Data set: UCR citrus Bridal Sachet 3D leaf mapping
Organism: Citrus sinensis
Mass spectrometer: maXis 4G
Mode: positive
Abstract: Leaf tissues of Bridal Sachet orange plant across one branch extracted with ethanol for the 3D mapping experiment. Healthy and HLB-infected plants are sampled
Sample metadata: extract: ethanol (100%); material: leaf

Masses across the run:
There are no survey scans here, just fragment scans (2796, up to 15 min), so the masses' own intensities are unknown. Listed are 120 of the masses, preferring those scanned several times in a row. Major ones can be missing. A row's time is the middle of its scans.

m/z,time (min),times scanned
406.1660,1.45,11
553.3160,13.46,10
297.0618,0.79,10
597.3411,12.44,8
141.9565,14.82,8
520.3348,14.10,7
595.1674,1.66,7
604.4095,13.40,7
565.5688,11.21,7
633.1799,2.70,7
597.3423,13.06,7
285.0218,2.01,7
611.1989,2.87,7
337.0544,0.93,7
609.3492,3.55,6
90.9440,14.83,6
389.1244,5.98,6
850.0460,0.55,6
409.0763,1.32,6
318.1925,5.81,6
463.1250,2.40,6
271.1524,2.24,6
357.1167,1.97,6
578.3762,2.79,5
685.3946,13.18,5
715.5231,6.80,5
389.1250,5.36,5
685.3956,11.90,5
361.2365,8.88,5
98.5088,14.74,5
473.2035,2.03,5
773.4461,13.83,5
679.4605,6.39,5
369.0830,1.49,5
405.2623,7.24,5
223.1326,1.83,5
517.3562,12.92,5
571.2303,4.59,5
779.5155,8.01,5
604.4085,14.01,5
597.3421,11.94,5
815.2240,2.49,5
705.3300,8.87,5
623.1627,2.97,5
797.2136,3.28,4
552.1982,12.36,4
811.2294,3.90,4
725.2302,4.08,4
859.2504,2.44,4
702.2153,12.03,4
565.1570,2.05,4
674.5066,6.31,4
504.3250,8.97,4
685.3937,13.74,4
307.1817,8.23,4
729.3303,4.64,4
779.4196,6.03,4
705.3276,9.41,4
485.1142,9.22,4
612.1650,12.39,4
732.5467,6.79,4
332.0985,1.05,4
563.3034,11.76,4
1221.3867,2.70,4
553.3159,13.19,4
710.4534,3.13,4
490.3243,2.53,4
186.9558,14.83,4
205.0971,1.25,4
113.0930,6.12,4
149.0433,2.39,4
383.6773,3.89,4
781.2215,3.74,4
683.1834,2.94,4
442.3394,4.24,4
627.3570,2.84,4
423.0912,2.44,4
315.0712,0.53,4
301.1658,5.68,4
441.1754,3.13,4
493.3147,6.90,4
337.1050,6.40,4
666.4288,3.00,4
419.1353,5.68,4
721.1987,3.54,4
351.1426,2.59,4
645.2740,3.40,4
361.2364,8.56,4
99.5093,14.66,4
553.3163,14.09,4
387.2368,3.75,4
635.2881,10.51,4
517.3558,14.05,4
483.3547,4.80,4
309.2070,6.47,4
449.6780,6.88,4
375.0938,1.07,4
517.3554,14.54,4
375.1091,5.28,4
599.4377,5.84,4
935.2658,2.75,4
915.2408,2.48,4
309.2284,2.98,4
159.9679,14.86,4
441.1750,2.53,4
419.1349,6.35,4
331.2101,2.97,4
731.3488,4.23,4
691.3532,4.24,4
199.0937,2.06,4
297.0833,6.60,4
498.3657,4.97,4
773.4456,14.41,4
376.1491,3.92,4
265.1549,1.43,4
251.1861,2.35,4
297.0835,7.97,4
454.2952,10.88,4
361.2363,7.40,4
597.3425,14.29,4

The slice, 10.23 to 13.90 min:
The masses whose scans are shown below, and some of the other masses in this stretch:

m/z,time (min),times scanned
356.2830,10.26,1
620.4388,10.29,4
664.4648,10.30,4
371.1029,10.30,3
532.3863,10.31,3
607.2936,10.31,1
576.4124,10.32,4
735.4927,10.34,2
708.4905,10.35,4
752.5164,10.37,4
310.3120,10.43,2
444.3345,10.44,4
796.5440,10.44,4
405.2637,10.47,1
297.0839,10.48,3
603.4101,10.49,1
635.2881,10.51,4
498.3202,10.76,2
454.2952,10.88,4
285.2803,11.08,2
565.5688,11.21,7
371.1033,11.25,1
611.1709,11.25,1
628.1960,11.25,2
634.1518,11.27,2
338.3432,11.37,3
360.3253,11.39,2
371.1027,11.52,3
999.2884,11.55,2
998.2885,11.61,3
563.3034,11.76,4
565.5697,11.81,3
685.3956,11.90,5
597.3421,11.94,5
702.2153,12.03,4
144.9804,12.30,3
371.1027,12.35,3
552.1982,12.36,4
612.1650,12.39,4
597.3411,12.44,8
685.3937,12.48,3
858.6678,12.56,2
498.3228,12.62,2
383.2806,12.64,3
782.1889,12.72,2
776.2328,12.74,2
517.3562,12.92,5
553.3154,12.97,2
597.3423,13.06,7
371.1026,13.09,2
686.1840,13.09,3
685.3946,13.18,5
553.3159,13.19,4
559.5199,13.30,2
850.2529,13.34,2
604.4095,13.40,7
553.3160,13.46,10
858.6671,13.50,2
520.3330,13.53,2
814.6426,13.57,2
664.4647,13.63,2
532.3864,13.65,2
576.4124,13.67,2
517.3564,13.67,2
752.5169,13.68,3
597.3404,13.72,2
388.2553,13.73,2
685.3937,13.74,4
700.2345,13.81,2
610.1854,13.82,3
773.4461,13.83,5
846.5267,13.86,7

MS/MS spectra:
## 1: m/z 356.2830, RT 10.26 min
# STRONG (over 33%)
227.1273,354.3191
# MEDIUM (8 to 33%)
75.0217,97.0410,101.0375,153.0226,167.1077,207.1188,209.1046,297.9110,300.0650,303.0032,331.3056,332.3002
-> Best ion formula, uncertain: C20H38NO4+. A better scan would help confirm this.

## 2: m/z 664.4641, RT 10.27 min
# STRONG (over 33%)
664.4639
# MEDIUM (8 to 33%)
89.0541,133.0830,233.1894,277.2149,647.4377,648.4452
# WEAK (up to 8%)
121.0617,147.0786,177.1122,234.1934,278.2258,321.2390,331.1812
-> [M+NH4]+ of C34H62O11; best candidate, uncertain: Oxtoxynol-10, CC(C)(C)CC(C)(C)c1ccc(OCCOCCOCCOCCOCCOCCOCCOCCOCCOCCO)cc1. Confidence 0.58. Class: Benzene and substituted derivatives.
Ranked candidates for C34H62O11 [M+NH4]+:
Oxtoxynol-10, CC(C)(C)CC(C)(C)c1ccc(OCCOCCOCCOCCOCCOCCOCCOCCOCCOCCO)cc1 (0.58)
CCCCCCCCc1ccc(OCCOCCOCCOCCOCCOCCOCCOCCOCCOCCO)cc1 (0.10)
CCCCCC(C)(C)c1ccc(OCCOCCOCCOCCOCCOCCOCCOCCOCCOCCO)cc1 (0.04)
not listed (0.28)
Annotated peaks:
147.0786 C10H11O+
177.1122 C8H17O4+
233.1894 C16H25O+
277.2149 C18H29O2+
321.2390 C20H33O3+
647.4377 C34H63O11+ (NH3 lost)
664.4639 C34H66NO11+ precursor

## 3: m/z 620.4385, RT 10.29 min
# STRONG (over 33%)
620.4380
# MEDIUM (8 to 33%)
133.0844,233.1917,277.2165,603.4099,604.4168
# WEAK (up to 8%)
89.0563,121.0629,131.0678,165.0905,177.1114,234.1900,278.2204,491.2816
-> [M+NH4]+ of C32H58O10; best candidate, uncertain: Igepal CA, CC(C)(C)CC(C)(C)c1ccc(OCCOCCOCCOCCOCCOCCOCCOCCOCCO)cc1. Confidence 0.58. Class: Benzene and substituted derivatives.
Ranked candidates for C32H58O10 [M+NH4]+:
Igepal CA, CC(C)(C)CC(C)(C)c1ccc(OCCOCCOCCOCCOCCOCCOCCOCCOCCO)cc1 (0.58)
CCCCCCCCc1ccc(OCCOCCOCCOCCOCCOCCOCCOCCOCCO)cc1 (0.13)
not listed (0.29)
Annotated peaks:
121.0629 C8H9O+
133.0844 C6H13O3+
165.0905 C10H13O2+
177.1114 C8H17O4+
277.2165 C18H29O2+
491.2816 C24H43O10+ (C8H19N lost)
603.4099 C32H59O10+ (NH3 lost)
620.4380 C32H62NO10+ precursor

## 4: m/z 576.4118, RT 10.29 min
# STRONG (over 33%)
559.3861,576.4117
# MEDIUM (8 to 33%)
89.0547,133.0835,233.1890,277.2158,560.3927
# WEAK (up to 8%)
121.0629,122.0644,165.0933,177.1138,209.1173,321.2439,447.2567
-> Likely Anapoe-X-114, CC(C)(C)CC(C)(C)c1ccc(OCCOCCOCCOCCOCCOCCOCCOCCO)cc1 (C30H54O9, [M+NH4]+). Confidence 0.73. Class: Benzene and substituted derivatives.
Ranked candidates for C30H54O9 [M+NH4]+:
Anapoe-X-114, CC(C)(C)CC(C)(C)c1ccc(OCCOCCOCCOCCOCCOCCOCCOCCO)cc1 (0.73)
CCCCCCCCc1ccc(OCCOCCOCCOCCOCCOCCOCCOCCO)cc1 (0.04)
not listed (0.23)
Annotated peaks:
121.0629 C8H9O+
209.1173 C12H17O3+
233.1890 C16H25O+
277.2158 C18H29O2+
447.2567 C22H39O9+ (C8H19N lost)
559.3861 C30H55O9+ (NH3 lost)
576.4117 C30H58NO9+ precursor

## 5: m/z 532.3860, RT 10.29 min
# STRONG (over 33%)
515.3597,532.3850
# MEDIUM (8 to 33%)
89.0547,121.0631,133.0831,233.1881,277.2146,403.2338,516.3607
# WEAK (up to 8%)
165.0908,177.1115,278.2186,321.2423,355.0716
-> Likely CC(C)(C)CC(C)(C)c1ccc(OCCOCCOCCOCCOCCOCCOCCO)cc1 (C28H50O8, [M+NH4]+). Confidence 0.75. Class: Benzene and substituted derivatives.
Ranked candidates for C28H50O8 [M+NH4]+:
CC(C)(C)CC(C)(C)c1ccc(OCCOCCOCCOCCOCCOCCOCCO)cc1 (0.75)
CCCCCC(C)(C)c1ccc(OCCOCCOCCOCCOCCOCCOCCO)cc1 (0.04)
not listed (0.21)
Annotated peaks:
121.0631 C8H9O+
165.0908 C10H13O2+
233.1881 C16H25O+
277.2146 C18H29O2+
403.2338 C20H35O8+ (C8H19N lost)
515.3597 C28H51O8+ (NH3 lost)
532.3850 C28H54NO8+ precursor

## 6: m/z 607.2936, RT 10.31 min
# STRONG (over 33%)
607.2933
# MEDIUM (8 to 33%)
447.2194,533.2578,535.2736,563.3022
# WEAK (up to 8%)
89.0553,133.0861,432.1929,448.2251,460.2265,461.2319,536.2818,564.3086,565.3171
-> Ion C36H39N4O5+, likely [M+H]+ of C36H38N4O5; structure open. Confidence 0.76. Class: Tetrapyrroles and derivatives. A better scan would help confirm this.
Annotated peaks:
447.2194 C29H27N4O+ (C7H12O4 lost)
460.2265 C32H30NO2+ (C4H9N3O3 lost)
461.2319 C30H29N4O+ (C6H10O4 lost)
533.2578 C33H33N4O3+ (C3H6O2 lost)
535.2736 C33H35N4O3+ (C3H4O2 lost)
536.2818 C35H38NO4+ (CHN3O lost)
563.3022 C35H39N4O3+ (CO2 lost)
607.2933 C36H39N4O5+ precursor

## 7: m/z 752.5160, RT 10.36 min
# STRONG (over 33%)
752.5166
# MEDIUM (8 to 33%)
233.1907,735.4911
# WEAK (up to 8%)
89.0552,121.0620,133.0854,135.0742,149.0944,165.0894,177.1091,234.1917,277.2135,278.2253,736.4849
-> Best ion formula, uncertain: C38H74NO13+. Confidence 0.89.
Annotated peaks:
133.0854 C6H13O3+
149.0944 C10H13O+
165.0894 C10H13O2+
233.1907 C16H25O+
277.2135 C18H29O2+
735.4911 C38H71O13+ (NH3 lost)
736.4849 C37H70NO13+ (CH4 lost)
752.5166 C38H74NO13+ precursor

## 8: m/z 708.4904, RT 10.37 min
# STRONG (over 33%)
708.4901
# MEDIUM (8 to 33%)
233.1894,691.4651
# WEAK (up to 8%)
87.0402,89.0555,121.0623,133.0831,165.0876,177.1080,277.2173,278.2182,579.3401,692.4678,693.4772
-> [M+NH4]+ of C36H66O12; best candidate, uncertain: Octoxynol-11, CC(C)(C)CC(C)(C)c1ccc(OCCOCCOCCOCCOCCOCCOCCOCCOCCOCCOCCO)cc1. Confidence 0.51.
Ranked candidates for C36H66O12 [M+NH4]+:
Octoxynol-11, CC(C)(C)CC(C)(C)c1ccc(OCCOCCOCCOCCOCCOCCOCCOCCOCCOCCOCCO)cc1 (0.51)
CCCCCCCCc1ccc(OCCOCCOCCOCCOCCOCCOCCOCCOCCOCCOCCO)cc1 (0.11)
not listed (0.38)
Annotated peaks:
233.1894 C16H25O+
277.2173 C18H29O2+
579.3401 C28H51O12+ (C8H19N lost)
691.4651 C36H67O12+ (NH3 lost)
708.4901 C36H70NO12+ precursor

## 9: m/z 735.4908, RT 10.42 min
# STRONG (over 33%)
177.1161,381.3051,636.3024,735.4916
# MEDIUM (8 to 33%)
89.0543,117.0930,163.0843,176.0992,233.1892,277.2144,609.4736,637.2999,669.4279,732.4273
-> Best ion formula, uncertain: C38H71O13+. Another ion of the same compound would help confirm this. Some main peaks are unassigned, so the spectrum may be mixed.

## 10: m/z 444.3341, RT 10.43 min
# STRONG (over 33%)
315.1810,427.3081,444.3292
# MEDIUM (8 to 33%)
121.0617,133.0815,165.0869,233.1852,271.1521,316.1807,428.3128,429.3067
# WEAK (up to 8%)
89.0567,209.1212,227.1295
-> Composition C24H46NO6+; not identified further. A better scan would help confirm this.

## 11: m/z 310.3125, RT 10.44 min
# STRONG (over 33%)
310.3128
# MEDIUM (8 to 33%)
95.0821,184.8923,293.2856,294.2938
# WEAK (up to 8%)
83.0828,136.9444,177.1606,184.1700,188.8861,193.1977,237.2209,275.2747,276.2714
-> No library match. Formula: undetermined. Precursor loses NH3 to 293.2856, H2O + NH3 to 275.2747.

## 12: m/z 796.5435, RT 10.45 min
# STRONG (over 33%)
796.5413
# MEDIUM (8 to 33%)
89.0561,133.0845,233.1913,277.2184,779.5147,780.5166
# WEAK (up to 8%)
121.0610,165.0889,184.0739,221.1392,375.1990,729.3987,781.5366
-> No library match. Formula: undetermined. Precursor loses NH3 to 779.5147.

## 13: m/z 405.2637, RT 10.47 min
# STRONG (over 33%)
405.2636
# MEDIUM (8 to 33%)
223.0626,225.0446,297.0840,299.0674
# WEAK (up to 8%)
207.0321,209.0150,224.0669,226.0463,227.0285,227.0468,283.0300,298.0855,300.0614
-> Best ion formula, uncertain: C22H38NaO5+. Another ion of the same compound would help confirm this.

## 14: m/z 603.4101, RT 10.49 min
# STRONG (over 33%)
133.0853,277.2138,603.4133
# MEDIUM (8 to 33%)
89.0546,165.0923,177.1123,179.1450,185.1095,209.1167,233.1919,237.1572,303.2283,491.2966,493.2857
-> Best ion formula, uncertain: C32H59O10+.

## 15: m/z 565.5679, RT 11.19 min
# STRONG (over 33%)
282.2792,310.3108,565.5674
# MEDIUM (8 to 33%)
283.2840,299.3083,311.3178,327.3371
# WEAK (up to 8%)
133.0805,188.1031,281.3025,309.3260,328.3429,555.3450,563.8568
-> [M+H]+ of C36H72N2O2; probably N-[2-(hexadecanoylamino)ethyl]octadecanamide, CCCCCCCCCCCCCCCCCC(=O)NCCNC(=O)CCCCCCCCCCCCCCC or a near isomer. Confidence 0.70.
Annotated peaks:
282.2792 C18H36NO+
309.3260 C20H41N2+
310.3108 C20H40NO+
327.3371 C20H43N2O+
565.5674 C36H73N2O2+ precursor

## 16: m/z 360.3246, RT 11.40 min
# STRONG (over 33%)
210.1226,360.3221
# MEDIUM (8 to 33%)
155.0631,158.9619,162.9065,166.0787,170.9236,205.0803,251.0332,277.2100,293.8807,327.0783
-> Composition C22H43NNaO+; not identified further. Another ion of the same compound would help confirm this. Some main peaks are unassigned, so the spectrum may be mixed.

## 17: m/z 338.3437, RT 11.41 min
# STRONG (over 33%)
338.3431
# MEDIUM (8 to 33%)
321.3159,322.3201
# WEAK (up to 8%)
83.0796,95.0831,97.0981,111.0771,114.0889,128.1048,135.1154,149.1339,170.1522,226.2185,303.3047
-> Probably FA 22:1 amide, C22H43NO, as [M+H]+.

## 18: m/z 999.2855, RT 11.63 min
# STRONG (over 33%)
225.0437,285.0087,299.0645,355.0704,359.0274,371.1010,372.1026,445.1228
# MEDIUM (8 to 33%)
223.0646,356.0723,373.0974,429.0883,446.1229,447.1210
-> Reads as siloxane background ion. Confidence 0.95.

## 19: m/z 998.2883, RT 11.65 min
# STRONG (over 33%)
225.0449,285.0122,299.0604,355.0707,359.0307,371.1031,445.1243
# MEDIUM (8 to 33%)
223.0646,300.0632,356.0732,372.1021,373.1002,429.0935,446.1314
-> Reads as siloxane background ion. Confidence 0.95.

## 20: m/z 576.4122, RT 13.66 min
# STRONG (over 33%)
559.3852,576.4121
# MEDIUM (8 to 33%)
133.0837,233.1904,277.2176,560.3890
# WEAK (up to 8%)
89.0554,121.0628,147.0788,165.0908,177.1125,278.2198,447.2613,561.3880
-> Likely Anapoe-X-114, CC(C)(C)CC(C)(C)c1ccc(OCCOCCOCCOCCOCCOCCOCCOCCO)cc1 (C30H54O9, [M+NH4]+). Confidence 0.75. Class: Benzene and substituted derivatives.
Ranked candidates for C30H54O9 [M+NH4]+:
Anapoe-X-114, CC(C)(C)CC(C)(C)c1ccc(OCCOCCOCCOCCOCCOCCOCCOCCO)cc1 (0.75)
CCCCCCCCc1ccc(OCCOCCOCCOCCOCCOCCOCCOCCO)cc1 (0.04)
not listed (0.21)
Annotated peaks:
121.0628 C8H9O+
147.0788 C10H11O+
165.0908 C10H13O2+
177.1125 C8H17O4+
233.1904 C16H25O+
277.2176 C18H29O2+
447.2613 C22H39O9+ (C8H19N lost)
559.3852 C30H55O9+ (NH3 lost)
576.4121 C30H58NO9+ precursor

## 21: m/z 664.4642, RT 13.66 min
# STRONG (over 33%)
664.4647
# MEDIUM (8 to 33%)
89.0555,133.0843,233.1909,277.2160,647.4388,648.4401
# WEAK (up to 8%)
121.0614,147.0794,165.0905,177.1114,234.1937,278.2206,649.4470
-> [M+NH4]+ of C34H62O11; best candidate, uncertain: Oxtoxynol-10, CC(C)(C)CC(C)(C)c1ccc(OCCOCCOCCOCCOCCOCCOCCOCCOCCOCCO)cc1. Confidence 0.60. Class: Benzene and substituted derivatives.
Ranked candidates for C34H62O11 [M+NH4]+:
Oxtoxynol-10, CC(C)(C)CC(C)(C)c1ccc(OCCOCCOCCOCCOCCOCCOCCOCCOCCOCCO)cc1 (0.60)
CCCCCCCCc1ccc(OCCOCCOCCOCCOCCOCCOCCOCCOCCOCCO)cc1 (0.10)
CCCCCC(C)(C)c1ccc(OCCOCCOCCOCCOCCOCCOCCOCCOCCOCCO)cc1 (0.04)
not listed (0.26)
Annotated peaks:
133.0843 C6H13O3+
147.0794 C10H11O+
165.0905 C10H13O2+
177.1114 C8H17O4+
233.1909 C16H25O+
277.2160 C18H29O2+
647.4388 C34H63O11+ (NH3 lost)
664.4647 C34H66NO11+ precursor

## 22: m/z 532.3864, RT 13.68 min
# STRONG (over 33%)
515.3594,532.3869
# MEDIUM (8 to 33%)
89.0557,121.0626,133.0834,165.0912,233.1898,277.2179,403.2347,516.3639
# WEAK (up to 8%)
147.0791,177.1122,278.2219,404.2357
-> Likely CC(C)(C)CC(C)(C)c1ccc(OCCOCCOCCOCCOCCOCCOCCO)cc1 (C28H50O8, [M+NH4]+). Confidence 0.76. Class: Benzene and substituted derivatives.
Ranked candidates for C28H50O8 [M+NH4]+:
CC(C)(C)CC(C)(C)c1ccc(OCCOCCOCCOCCOCCOCCOCCO)cc1 (0.76)
CCCCCC(C)(C)c1ccc(OCCOCCOCCOCCOCCOCCOCCO)cc1 (0.04)
not listed (0.20)
Annotated peaks:
147.0791 C10H11O+
165.0912 C10H13O2+
233.1898 C16H25O+
277.2179 C18H29O2+
403.2347 C20H35O8+ (C8H19N lost)
515.3594 C28H51O8+ (NH3 lost)
532.3869 C28H54NO8+ precursor

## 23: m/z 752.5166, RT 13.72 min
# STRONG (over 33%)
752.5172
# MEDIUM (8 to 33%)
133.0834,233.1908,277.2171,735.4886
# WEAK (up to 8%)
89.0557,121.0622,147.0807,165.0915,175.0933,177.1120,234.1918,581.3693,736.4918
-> Tentatively CC(C)(C)CC(C)(C)c1ccc(OCCOCCOCCOCCOCCOCCOCCOCCOCCOCCOCCOCCO)cc1 or a related isomer (C38H70O13, [M+NH4]+). Confidence 0.52.
Ranked candidates for C38H70O13 [M+NH4]+:
CC(C)(C)CC(C)(C)c1ccc(OCCOCCOCCOCCOCCOCCOCCOCCOCCOCCOCCOCCO)cc1 (0.47)
CCCCCCCCc1ccc(OCCOCCOCCOCCOCCOCCOCCOCCOCCOCCOCCOCCO)cc1 (0.12)
not listed (0.41)
Annotated peaks:
147.0807 C10H11O+
165.0915 C10H13O2+
177.1120 C8H17O4+
233.1908 C16H25O+
277.2171 C18H29O2+
735.4886 C38H71O13+ (NH3 lost)
752.5172 C38H74NO13+ precursor

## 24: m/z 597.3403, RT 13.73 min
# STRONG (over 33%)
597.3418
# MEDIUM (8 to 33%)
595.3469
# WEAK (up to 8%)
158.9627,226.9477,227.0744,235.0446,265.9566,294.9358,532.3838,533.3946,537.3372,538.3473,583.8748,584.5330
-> Composition C30H54KO9+; not identified further. Another ion of the same compound would help confirm this.

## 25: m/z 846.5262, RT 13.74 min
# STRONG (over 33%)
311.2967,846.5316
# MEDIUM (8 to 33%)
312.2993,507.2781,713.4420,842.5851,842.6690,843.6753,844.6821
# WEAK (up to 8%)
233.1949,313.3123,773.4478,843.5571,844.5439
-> Composition C36H80NO20+; not identified further. Another ion of the same compound would help confirm this.

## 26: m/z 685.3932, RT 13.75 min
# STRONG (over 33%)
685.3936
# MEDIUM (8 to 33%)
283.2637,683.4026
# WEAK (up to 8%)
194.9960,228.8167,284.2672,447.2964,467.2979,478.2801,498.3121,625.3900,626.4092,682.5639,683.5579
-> Composition C34H62KO11+; not identified further. Another ion of the same compound would help confirm this.

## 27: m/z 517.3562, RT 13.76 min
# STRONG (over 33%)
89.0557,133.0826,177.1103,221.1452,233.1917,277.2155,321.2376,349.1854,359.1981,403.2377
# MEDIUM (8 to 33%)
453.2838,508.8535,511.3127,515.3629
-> Best ion formula, uncertain: C28H51O8+. What was isolated is the M+2 isotope of that ion.

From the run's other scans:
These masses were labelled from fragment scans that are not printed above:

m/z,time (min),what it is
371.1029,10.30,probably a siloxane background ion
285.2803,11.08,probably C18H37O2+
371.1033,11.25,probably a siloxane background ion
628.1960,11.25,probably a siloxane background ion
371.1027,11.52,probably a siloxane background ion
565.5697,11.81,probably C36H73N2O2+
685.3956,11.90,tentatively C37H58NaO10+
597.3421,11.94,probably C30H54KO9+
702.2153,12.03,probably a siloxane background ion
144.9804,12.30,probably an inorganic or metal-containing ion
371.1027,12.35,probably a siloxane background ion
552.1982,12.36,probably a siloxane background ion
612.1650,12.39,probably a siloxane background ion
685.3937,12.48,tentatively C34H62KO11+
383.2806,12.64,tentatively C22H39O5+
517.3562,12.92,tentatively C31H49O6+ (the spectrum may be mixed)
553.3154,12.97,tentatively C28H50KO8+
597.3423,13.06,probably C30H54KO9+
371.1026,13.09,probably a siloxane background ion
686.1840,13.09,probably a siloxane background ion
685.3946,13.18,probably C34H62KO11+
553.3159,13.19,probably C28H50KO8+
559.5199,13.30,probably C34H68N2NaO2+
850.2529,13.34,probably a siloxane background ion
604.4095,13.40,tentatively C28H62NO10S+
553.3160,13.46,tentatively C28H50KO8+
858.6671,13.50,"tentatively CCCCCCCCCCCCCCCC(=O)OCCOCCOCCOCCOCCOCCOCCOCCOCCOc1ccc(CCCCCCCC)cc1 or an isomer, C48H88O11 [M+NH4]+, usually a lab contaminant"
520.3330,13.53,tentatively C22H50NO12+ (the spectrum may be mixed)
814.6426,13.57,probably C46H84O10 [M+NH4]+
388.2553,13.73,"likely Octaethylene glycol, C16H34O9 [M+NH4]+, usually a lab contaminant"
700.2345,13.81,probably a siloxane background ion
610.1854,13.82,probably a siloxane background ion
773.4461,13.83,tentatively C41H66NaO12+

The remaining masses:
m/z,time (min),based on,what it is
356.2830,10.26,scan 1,tentatively C20H38NO4+
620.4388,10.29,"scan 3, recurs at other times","tentatively Igepal CA, C32H58O10 [M+NH4]+, usually a lab contaminant (perhaps background, or a peak's tail)"
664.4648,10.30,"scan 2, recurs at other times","tentatively Oxtoxynol-10, C34H62O11 [M+NH4]+, usually a lab contaminant (perhaps background, or a peak's tail)"
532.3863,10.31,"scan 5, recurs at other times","likely CC(C)(C)CC(C)(C)c1ccc(OCCOCCOCCOCCOCCOCCOCCO)cc1, C28H50O8 [M+NH4]+, usually a lab contaminant (perhaps background, or a peak's tail)"
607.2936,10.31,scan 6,probably C36H38N4O5 [M+H]+
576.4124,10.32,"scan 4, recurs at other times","likely Anapoe-X-114, C30H54O9 [M+NH4]+, usually a lab contaminant (perhaps background, or a peak's tail)"
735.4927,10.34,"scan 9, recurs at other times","tentatively C38H71O13+ (the spectrum may be mixed) (perhaps background, or a peak's tail)"
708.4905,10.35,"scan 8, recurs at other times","tentatively Octoxynol-11, C36H66O12 [M+NH4]+, usually a lab contaminant (perhaps background, or a peak's tail)"
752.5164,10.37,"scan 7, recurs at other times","tentatively C38H74NO13+ (perhaps background, or a peak's tail)"
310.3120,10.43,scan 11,unassigned
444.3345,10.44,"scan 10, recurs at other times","probably C24H46NO6+ (perhaps background, or a peak's tail)"
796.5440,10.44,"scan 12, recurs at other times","unassigned (perhaps background, or a peak's tail)"
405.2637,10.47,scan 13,tentatively C22H38NaO5+
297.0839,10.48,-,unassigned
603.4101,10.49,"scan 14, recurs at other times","tentatively C32H59O10+ (perhaps background, or a peak's tail)"
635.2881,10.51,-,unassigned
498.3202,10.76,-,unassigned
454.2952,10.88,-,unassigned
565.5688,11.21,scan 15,"likely N-[2-(hexadecanoylamino)ethyl]octadecanamide or an isomer, C36H72N2O2 [M+H]+, usually a lab contaminant"
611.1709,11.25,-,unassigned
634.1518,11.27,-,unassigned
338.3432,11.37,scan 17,"likely FA 22:1 amide, C22H43NO [M+H]+, usually a lab contaminant"
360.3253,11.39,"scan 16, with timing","probably [M+Na]+ of the molecule that gives 338.3432 (likely FA 22:1 amide), usually a lab contaminant"
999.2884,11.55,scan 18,probably a siloxane background ion
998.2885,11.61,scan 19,probably a siloxane background ion
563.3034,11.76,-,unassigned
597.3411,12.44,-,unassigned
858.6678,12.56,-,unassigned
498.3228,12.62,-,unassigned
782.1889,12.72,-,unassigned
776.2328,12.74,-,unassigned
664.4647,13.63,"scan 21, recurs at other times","tentatively Oxtoxynol-10, C34H62O11 [M+NH4]+, usually a lab contaminant (perhaps background, or a peak's tail)"
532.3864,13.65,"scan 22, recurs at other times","likely CC(C)(C)CC(C)(C)c1ccc(OCCOCCOCCOCCOCCOCCOCCO)cc1, C28H50O8 [M+NH4]+, usually a lab contaminant (perhaps background, or a peak's tail)"
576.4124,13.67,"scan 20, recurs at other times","likely Anapoe-X-114, C30H54O9 [M+NH4]+, usually a lab contaminant (perhaps background, or a peak's tail)"
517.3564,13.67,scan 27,perhaps an isotope peak of C28H51O8+
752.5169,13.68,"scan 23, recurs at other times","tentatively CC(C)(C)CC(C)(C)c1ccc(OCCOCCOCCOCCOCCOCCOCCOCCOCCOCCOCCOCCO)cc1 or an isomer, C38H70O13 [M+NH4]+, usually a lab contaminant (perhaps background, or a peak's tail)"
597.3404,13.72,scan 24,probably C30H54KO9+
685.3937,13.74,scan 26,probably C34H62KO11+
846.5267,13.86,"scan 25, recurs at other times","probably C36H80NO20+ (perhaps background, or a peak's tail)"

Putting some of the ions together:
- At 11.37 min, 2 masses probably come from one molecule, likely FA 22:1 amide (C22H43NO), usually a lab contaminant: 338.3432 [M+H]+ and 360.3253 [M+Na]+.